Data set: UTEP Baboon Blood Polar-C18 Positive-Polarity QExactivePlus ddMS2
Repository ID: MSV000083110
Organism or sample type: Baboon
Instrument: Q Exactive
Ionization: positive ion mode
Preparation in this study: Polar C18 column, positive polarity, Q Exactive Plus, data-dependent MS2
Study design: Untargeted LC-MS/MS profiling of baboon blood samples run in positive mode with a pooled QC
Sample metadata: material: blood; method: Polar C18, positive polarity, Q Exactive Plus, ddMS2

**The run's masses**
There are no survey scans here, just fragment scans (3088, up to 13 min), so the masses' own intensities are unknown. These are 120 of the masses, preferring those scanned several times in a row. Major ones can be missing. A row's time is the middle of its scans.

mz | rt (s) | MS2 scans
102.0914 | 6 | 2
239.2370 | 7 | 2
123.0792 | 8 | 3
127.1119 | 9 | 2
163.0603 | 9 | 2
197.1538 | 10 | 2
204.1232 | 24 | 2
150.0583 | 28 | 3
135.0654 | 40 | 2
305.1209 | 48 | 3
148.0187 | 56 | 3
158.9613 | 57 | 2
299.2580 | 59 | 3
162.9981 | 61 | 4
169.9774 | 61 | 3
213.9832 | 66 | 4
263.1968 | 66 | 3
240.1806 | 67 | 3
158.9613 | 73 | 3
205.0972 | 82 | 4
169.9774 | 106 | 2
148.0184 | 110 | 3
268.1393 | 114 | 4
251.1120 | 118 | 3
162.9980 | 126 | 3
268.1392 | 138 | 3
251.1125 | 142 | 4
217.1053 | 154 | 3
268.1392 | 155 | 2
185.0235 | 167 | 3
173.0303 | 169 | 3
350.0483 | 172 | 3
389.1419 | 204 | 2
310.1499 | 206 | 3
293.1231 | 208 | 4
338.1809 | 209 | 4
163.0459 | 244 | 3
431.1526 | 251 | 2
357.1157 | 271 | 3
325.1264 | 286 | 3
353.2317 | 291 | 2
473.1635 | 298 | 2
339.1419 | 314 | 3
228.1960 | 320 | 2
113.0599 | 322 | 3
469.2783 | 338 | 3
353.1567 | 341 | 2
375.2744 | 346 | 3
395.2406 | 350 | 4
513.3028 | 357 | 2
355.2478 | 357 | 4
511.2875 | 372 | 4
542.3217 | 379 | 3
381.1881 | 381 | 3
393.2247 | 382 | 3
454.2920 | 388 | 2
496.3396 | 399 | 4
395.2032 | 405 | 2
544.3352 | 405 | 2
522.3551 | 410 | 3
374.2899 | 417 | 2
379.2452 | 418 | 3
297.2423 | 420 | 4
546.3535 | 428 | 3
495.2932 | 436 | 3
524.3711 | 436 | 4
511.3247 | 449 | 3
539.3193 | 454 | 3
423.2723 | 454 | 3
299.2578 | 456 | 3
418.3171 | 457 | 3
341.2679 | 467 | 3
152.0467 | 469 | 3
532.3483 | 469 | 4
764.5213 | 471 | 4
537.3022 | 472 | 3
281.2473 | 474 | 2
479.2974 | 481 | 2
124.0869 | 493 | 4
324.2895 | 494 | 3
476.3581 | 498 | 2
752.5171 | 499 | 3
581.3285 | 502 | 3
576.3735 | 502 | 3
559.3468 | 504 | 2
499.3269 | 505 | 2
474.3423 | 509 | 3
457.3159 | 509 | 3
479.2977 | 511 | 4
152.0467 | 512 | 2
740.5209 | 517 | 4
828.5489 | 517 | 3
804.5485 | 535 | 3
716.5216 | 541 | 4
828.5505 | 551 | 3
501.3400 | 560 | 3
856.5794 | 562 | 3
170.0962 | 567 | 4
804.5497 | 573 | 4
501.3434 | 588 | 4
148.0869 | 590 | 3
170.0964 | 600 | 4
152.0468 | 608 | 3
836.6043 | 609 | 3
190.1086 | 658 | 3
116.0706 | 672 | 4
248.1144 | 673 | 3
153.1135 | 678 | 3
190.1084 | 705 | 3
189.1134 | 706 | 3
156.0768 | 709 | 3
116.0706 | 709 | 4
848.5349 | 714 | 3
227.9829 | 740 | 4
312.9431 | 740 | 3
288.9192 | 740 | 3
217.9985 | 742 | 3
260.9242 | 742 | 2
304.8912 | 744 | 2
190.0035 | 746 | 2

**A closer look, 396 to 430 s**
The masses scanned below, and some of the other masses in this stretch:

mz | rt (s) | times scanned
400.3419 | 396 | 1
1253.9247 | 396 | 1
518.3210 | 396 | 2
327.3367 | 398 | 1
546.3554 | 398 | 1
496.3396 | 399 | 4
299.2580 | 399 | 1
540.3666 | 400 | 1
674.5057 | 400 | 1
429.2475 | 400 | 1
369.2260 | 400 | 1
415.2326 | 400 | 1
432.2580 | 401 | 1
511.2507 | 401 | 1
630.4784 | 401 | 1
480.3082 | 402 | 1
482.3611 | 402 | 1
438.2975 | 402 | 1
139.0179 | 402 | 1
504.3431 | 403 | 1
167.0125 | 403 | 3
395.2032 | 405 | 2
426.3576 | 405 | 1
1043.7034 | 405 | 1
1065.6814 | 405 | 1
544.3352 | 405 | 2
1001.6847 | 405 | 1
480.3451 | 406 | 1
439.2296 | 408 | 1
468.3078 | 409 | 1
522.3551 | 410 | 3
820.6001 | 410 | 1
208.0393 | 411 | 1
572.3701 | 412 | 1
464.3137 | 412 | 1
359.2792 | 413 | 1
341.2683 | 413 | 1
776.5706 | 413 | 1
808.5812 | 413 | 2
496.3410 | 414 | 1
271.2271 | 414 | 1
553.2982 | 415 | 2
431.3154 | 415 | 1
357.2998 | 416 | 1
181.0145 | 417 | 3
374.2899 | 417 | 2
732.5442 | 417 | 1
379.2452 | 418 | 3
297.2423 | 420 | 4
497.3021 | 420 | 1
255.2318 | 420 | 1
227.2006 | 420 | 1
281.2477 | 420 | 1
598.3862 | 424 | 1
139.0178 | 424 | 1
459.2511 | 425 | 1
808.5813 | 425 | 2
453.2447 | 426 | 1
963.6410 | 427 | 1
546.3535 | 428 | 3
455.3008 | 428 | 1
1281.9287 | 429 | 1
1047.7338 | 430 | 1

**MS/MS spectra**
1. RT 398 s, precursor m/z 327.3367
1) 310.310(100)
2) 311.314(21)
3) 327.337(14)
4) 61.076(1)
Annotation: Tentatively N-(2-aminoethyl)octadecanamide, CCCCCCCCCCCCCCCCCC(=O)NCCN or a related isomer (C20H42N2O, [M+H]+).

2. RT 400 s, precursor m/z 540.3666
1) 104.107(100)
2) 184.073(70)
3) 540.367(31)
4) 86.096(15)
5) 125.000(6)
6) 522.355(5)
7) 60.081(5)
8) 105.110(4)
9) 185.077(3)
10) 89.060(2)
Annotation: Likely formula C26H54NO8P ([M+H]+, ion C26H55NO8P+). Likely class: Glycerophospholipids.

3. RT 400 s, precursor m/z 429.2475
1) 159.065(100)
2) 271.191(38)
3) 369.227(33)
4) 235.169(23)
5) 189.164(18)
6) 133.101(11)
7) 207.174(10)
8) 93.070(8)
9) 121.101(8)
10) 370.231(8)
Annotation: Likely formula C22H36O8 ([M+H]+, ion C22H37O8+).

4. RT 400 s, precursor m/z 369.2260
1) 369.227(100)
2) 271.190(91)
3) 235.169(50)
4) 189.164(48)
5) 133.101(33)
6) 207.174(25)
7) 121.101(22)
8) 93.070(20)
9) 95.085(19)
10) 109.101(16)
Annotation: Ranked ion formulas (unconfirmed): C20H33O6+ 0.45. Precursor loses C6H10O5 to 207.174, C6H12O6 to 189.164. Low-mass fragments fit 133.101 C10H13+, 121.101 C9H13+, 109.101 C8H13+, 95.085 C7H11+, 93.070 C7H9+.

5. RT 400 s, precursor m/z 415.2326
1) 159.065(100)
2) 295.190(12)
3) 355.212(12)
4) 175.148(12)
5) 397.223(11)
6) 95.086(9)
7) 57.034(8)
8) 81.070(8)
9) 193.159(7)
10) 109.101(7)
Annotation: Ion formula probably C21H35O8+.

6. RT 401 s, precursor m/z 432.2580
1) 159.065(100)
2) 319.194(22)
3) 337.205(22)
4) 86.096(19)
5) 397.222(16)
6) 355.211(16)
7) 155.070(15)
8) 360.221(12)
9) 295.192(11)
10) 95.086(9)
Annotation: Precursor loses H2O + NH3 to 397.222. Low-mass fragments fit 159.065 C7H11O4+, 155.070 C8H11O3+, 95.086 C7H11+, 86.096 C5H12N+.

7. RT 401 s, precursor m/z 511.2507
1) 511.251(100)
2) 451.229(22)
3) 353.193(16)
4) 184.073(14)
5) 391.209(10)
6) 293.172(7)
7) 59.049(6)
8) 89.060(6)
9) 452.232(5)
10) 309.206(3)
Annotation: Precursor loses C2H4O2 to 451.229. Low-mass fragments fit 89.060 C4H9O2+, 59.049 C3H7O+.

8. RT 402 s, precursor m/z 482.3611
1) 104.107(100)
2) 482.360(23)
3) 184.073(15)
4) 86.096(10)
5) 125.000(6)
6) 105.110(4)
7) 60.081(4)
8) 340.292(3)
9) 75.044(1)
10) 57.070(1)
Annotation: C24H52NO6P, seen as [M+H]+: LPC O-16:0. The spectrum gives chain length, not branching or attachment site.

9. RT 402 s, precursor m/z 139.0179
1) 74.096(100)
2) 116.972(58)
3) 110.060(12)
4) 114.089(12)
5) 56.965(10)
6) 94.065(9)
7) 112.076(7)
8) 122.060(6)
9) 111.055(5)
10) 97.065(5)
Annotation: Not annotated.

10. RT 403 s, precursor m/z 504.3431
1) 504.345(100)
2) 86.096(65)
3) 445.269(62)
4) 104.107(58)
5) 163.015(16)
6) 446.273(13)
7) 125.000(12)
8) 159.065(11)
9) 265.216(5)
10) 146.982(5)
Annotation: Elutes with scan 8, and the two masses fit one molecule, C24H52NO6P, as [M+H]+ there and [M+Na]+ here. Likely the lipid LPC O-16:0 (C24H52NO6P, [M+Na]+). This ion alone may not settle the call.

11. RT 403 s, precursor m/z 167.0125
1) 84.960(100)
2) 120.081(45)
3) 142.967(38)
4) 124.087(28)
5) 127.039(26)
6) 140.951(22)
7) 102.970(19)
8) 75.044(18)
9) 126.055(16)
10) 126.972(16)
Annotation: Reads as inorganic or metal-containing ion.

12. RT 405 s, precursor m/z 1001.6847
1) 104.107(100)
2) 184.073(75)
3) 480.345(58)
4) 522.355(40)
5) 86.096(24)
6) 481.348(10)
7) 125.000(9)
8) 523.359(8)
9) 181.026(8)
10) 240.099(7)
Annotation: Low-mass fragments fit 104.107 C5H14NO+, 86.096 C5H12N+.

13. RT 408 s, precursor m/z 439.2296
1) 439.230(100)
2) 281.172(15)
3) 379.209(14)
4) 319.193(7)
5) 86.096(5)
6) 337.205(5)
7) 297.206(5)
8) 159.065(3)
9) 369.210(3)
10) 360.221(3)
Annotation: Precursor loses C2H4O2 to 379.209. Low-mass fragments fit 159.065 C7H11O4+, 86.096 C5H12N+.

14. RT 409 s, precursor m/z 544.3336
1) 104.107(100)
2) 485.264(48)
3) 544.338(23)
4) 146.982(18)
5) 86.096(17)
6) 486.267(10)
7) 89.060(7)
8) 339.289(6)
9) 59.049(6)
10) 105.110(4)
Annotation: Low-mass fragments fit 104.107 C5H14NO+, 89.060 C4H9O2+, 86.096 C5H12N+, 59.049 C3H7O+.

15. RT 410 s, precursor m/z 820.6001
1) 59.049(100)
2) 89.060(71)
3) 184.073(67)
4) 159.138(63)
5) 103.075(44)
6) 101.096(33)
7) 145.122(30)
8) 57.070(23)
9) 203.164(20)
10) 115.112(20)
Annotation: Low-mass fragments fit 159.138 C9H19O2+, 103.075 C5H11O2+, 101.096 C6H13O+, 89.060 C4H9O2+, 59.049 C3H7O+.

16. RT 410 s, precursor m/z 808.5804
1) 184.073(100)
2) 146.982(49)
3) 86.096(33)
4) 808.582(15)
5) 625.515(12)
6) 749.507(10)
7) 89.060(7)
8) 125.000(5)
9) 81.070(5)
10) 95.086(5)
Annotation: Ion formula probably C44H84NNaO8P+.

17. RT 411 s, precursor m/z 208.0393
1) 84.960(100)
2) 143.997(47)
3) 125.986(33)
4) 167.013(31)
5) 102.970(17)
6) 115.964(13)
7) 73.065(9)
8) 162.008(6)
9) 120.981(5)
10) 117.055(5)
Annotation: Probably not a sample metabolite as such: calcium adduct ion, CaC7H10N3O2+.

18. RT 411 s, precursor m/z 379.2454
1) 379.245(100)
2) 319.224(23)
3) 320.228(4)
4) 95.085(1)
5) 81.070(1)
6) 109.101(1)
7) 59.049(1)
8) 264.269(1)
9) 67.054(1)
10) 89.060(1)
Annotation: Likely formula C20H36O5 ([M+Na]+, ion C20H36NaO5+).
Structure candidates for C20H36O5 [M+Na]+, most likely first:
  13-acetyloxy-12-hydroxyoctadec-9-enoic acid, CCCCCC(OC(C)=O)C(O)CC=CCCCCCCCC(=O)O, p=0.07
  CCCCCCCCCCCCC(OC(C)=O)C1(O)C(O)C=CC1O, p=0.05
  something else, p=0.88

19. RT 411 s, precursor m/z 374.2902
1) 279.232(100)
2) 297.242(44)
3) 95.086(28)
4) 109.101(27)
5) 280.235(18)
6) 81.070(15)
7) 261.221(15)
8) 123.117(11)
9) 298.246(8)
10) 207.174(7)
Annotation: Appears at about the same time as scan 18, and the two masses fit one molecule, C20H36O5, as [M+Na]+ there and [M+NH4]+ here. So this ion is probably C20H40NO5+.

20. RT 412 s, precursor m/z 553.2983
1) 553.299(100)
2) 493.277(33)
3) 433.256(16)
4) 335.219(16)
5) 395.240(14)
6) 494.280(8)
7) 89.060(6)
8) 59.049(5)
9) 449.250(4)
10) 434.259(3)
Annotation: Likely formula C27H46O10 ([M+Na]+, ion C27H46NaO10+).

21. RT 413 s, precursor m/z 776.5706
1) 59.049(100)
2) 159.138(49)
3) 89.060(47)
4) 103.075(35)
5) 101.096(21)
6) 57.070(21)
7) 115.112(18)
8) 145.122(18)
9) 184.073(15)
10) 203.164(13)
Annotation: Likely formula C38H78O14 ([M+NH4]+, ion C38H82NO14+).

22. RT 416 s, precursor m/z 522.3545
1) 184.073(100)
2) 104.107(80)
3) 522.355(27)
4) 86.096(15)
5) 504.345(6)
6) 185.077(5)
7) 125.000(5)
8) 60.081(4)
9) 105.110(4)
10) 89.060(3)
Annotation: Lipid: LPC 18:1 (C26H52NO7P, [M+H]+). Double-bond position and branching are not determined.

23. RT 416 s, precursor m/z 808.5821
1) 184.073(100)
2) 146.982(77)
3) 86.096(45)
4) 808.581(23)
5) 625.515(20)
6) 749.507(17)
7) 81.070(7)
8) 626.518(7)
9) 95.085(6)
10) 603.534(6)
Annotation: Ion formula probably C44H84NNaO8P+.

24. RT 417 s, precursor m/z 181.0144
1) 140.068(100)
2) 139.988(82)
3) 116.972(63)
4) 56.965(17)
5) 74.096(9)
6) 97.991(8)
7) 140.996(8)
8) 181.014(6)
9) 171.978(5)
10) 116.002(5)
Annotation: Reads as inorganic or metal-containing ion.

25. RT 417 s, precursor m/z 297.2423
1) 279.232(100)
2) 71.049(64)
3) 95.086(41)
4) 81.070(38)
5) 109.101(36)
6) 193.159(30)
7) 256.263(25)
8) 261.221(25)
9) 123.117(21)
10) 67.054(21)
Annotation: Ion formula C18H33O3+; adduct and structure open.

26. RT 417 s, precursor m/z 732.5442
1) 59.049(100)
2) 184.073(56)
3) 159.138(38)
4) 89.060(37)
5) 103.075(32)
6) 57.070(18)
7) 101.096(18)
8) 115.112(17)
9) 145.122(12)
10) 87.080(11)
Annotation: Low-mass fragments fit 159.138 C9H19O2+, 103.075 C5H11O2+, 89.060 C4H9O2+, 59.049 C3H7O+, 57.070 C4H9+.

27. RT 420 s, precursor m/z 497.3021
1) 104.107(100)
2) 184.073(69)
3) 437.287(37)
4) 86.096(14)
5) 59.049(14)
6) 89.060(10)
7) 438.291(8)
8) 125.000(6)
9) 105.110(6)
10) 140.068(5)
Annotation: Low-mass fragments fit 104.107 C5H14NO+, 89.060 C4H9O2+, 86.096 C5H12N+, 59.049 C3H7O+.

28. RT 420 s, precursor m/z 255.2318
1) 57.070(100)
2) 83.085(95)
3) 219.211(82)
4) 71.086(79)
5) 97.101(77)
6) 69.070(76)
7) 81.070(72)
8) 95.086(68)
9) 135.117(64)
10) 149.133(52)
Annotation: Ion formula C16H31O2+; adduct and structure open.

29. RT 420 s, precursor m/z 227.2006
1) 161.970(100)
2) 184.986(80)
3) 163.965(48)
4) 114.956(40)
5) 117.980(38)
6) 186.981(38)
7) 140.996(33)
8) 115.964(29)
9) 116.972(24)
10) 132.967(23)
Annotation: Likely formula C14H26O2 ([M+H]+, ion C14H27O2+). Some main peaks are unassigned, so the spectrum may be mixed.

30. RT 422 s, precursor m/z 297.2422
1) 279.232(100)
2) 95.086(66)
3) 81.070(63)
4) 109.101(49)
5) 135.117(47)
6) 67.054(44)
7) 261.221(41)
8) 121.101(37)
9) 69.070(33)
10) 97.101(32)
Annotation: Ion formula C18H33O3+; adduct and structure open.

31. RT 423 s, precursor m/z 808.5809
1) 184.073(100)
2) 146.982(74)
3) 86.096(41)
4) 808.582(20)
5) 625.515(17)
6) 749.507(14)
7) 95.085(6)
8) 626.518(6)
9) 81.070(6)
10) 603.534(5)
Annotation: Ion formula probably C44H84NNaO8P+.

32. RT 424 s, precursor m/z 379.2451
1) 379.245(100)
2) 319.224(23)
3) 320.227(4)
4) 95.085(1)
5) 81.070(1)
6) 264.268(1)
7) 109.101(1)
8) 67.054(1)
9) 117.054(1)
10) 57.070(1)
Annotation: Likely formula C20H36O5 ([M+Na]+, ion C20H36NaO5+).
Structure candidates for C20H36O5 [M+Na]+, most likely first:
  13-acetyloxy-12-hydroxyoctadec-9-enoic acid, CCCCCC(OC(C)=O)C(O)CC=CCCCCCCCC(=O)O, p=0.07
  CCCCCCCCCCCCC(OC(C)=O)C1(O)C(O)C=CC1O, p=0.05
  something else, p=0.88

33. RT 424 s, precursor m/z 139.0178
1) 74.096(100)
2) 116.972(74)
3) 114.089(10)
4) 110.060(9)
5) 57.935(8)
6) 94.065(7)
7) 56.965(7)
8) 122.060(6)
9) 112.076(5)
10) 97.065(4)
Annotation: Unknown.

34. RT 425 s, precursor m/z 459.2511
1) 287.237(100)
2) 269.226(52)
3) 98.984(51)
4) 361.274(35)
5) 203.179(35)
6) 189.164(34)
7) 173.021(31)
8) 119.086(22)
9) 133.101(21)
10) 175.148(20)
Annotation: Tentatively the lipid LPA 20:4 (C23H39O7P, [M+H]+).

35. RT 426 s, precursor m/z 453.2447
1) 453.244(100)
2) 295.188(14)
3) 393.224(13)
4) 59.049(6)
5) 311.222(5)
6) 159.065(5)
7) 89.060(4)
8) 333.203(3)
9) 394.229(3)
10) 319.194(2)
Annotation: Precursor loses C2H4O2 to 393.224. Low-mass fragments fit 89.060 C4H9O2+, 59.049 C3H7O+.

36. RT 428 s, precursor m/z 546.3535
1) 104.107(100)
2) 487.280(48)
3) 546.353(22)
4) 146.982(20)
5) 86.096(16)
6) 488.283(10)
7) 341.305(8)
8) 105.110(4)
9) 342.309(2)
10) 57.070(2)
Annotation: Ion formula C26H54NNaO7P+; adduct and structure open.

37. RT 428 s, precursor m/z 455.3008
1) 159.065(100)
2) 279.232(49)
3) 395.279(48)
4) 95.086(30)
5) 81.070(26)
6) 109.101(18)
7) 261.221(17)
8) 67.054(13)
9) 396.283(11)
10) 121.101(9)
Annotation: Ion formula probably C25H43O7+.

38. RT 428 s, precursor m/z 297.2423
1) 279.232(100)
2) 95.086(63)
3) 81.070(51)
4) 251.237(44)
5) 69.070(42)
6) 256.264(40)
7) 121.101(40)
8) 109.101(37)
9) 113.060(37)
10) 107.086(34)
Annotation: Ion formula C18H33O3+; adduct and structure open.

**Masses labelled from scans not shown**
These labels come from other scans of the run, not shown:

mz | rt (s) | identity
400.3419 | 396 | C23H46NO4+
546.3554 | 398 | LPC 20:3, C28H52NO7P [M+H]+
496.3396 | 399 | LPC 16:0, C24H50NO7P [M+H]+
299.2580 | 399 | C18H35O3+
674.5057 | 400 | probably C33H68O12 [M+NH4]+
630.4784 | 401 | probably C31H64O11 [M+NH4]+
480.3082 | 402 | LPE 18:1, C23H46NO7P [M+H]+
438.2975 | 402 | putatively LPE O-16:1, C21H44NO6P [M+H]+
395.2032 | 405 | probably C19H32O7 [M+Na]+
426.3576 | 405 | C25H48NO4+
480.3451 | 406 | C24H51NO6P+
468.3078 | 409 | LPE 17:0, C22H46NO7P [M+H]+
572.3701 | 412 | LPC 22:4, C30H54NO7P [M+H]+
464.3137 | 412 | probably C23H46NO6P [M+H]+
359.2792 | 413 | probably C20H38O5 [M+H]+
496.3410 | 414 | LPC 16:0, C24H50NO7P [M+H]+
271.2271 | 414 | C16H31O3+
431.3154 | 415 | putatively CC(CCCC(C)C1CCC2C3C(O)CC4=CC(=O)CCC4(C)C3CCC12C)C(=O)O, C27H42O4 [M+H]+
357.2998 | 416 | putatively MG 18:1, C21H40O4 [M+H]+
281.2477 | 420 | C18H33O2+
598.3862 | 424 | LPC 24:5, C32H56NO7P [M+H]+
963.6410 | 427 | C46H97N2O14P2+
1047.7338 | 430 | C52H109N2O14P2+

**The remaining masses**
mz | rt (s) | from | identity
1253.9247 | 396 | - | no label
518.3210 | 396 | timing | probably [M+Na]+ of the molecule that gives 496.3396 (LPC 16:0)
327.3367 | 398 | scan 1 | tentatively N-(2-aminoethyl)octadecanamide or an isomer, C20H42N2O [M+H]+, usually a lab contaminant
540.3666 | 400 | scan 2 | probably C26H54NO8P [M+H]+
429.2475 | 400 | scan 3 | probably C22H36O8 [M+H]+
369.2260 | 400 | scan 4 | no label
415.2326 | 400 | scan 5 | tentatively C21H35O8+
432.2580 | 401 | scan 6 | no label
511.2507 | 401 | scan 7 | no label
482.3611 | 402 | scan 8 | putatively LPC O-16:0, C24H52NO6P [M+H]+
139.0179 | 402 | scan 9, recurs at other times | no label (perhaps background, or a peak's tail)
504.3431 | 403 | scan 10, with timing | probably [M+Na]+ of the molecule that gives 482.3611 (putatively LPC O-16:0)
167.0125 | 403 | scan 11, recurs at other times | probably an inorganic or metal-containing ion (perhaps background, or a peak's tail)
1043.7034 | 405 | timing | probably [2M+H]+ of the molecule that gives 522.3551 (LPC 18:1)
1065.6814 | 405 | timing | probably [2M+Na]+ of the molecule that gives 522.3551 (LPC 18:1)
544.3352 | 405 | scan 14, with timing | probably [M+Na]+ of the molecule that gives 522.3551 (LPC 18:1)
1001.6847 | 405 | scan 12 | no label
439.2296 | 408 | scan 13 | no label
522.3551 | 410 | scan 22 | LPC 18:1, C26H52NO7P [M+H]+
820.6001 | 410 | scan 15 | no label
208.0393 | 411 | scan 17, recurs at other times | probably a calcium adduct ion (perhaps background, or a peak's tail)
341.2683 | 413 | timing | probably [M+H-H2O]+ of the molecule that gives 359.2792 (C20H38O5)
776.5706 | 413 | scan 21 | probably C38H78O14 [M+NH4]+
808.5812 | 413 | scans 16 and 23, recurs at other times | tentatively C44H84NNaO8P+ (perhaps background, or a peak's tail)
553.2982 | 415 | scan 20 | probably C27H46O10 [M+Na]+
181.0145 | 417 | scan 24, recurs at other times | probably an inorganic or metal-containing ion (perhaps background, or a peak's tail)
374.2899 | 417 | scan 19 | probably C20H36O5 [M+NH4]+
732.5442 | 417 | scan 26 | no label
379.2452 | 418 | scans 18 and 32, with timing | probably [M+Na]+ of the molecule that gives 374.2899 (C20H36O5)
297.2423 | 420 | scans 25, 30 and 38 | C18H33O3+
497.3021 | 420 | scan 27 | no label
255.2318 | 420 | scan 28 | C16H31O2+
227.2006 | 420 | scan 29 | probably C14H26O2 [M+H]+ (the spectrum may be mixed)
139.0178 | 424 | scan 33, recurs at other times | no label (perhaps background, or a peak's tail)
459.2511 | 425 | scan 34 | tentatively LPA 20:4, C23H39O7P [M+H]+
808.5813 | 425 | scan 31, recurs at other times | tentatively C44H84NNaO8P+ (perhaps background, or a peak's tail)
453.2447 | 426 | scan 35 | no label
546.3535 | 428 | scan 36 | C26H54NNaO7P+
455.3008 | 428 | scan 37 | tentatively C25H43O7+
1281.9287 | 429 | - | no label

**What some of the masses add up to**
- At 399 s, 2 masses probably come from one molecule, LPC 16:0 (C24H50NO7P): 496.3396 [M+H]+ and 518.3210 [M+Na]+.
- At 402 s, 2 masses probably come from one molecule, putatively LPC O-16:0 (C24H52NO6P): 482.3611 [M+H]+ and 504.3431 [M+Na]+.
- At 410 s, 4 masses probably come from one molecule, LPC 18:1 (C26H52NO7P): 522.3551 [M+H]+, 544.3352 [M+Na]+, 1043.7034 [2M+H]+ and 1065.6814 [2M+Na]+.
- At 413 s, 2 masses probably come from one molecule, C20H38O5: 359.2792 [M+H]+ and 341.2683 [M+H-H2O]+.
- At 417 s, 2 masses probably come from one molecule, C20H36O5: 374.2899 [M+NH4]+ and 379.2452 [M+Na]+.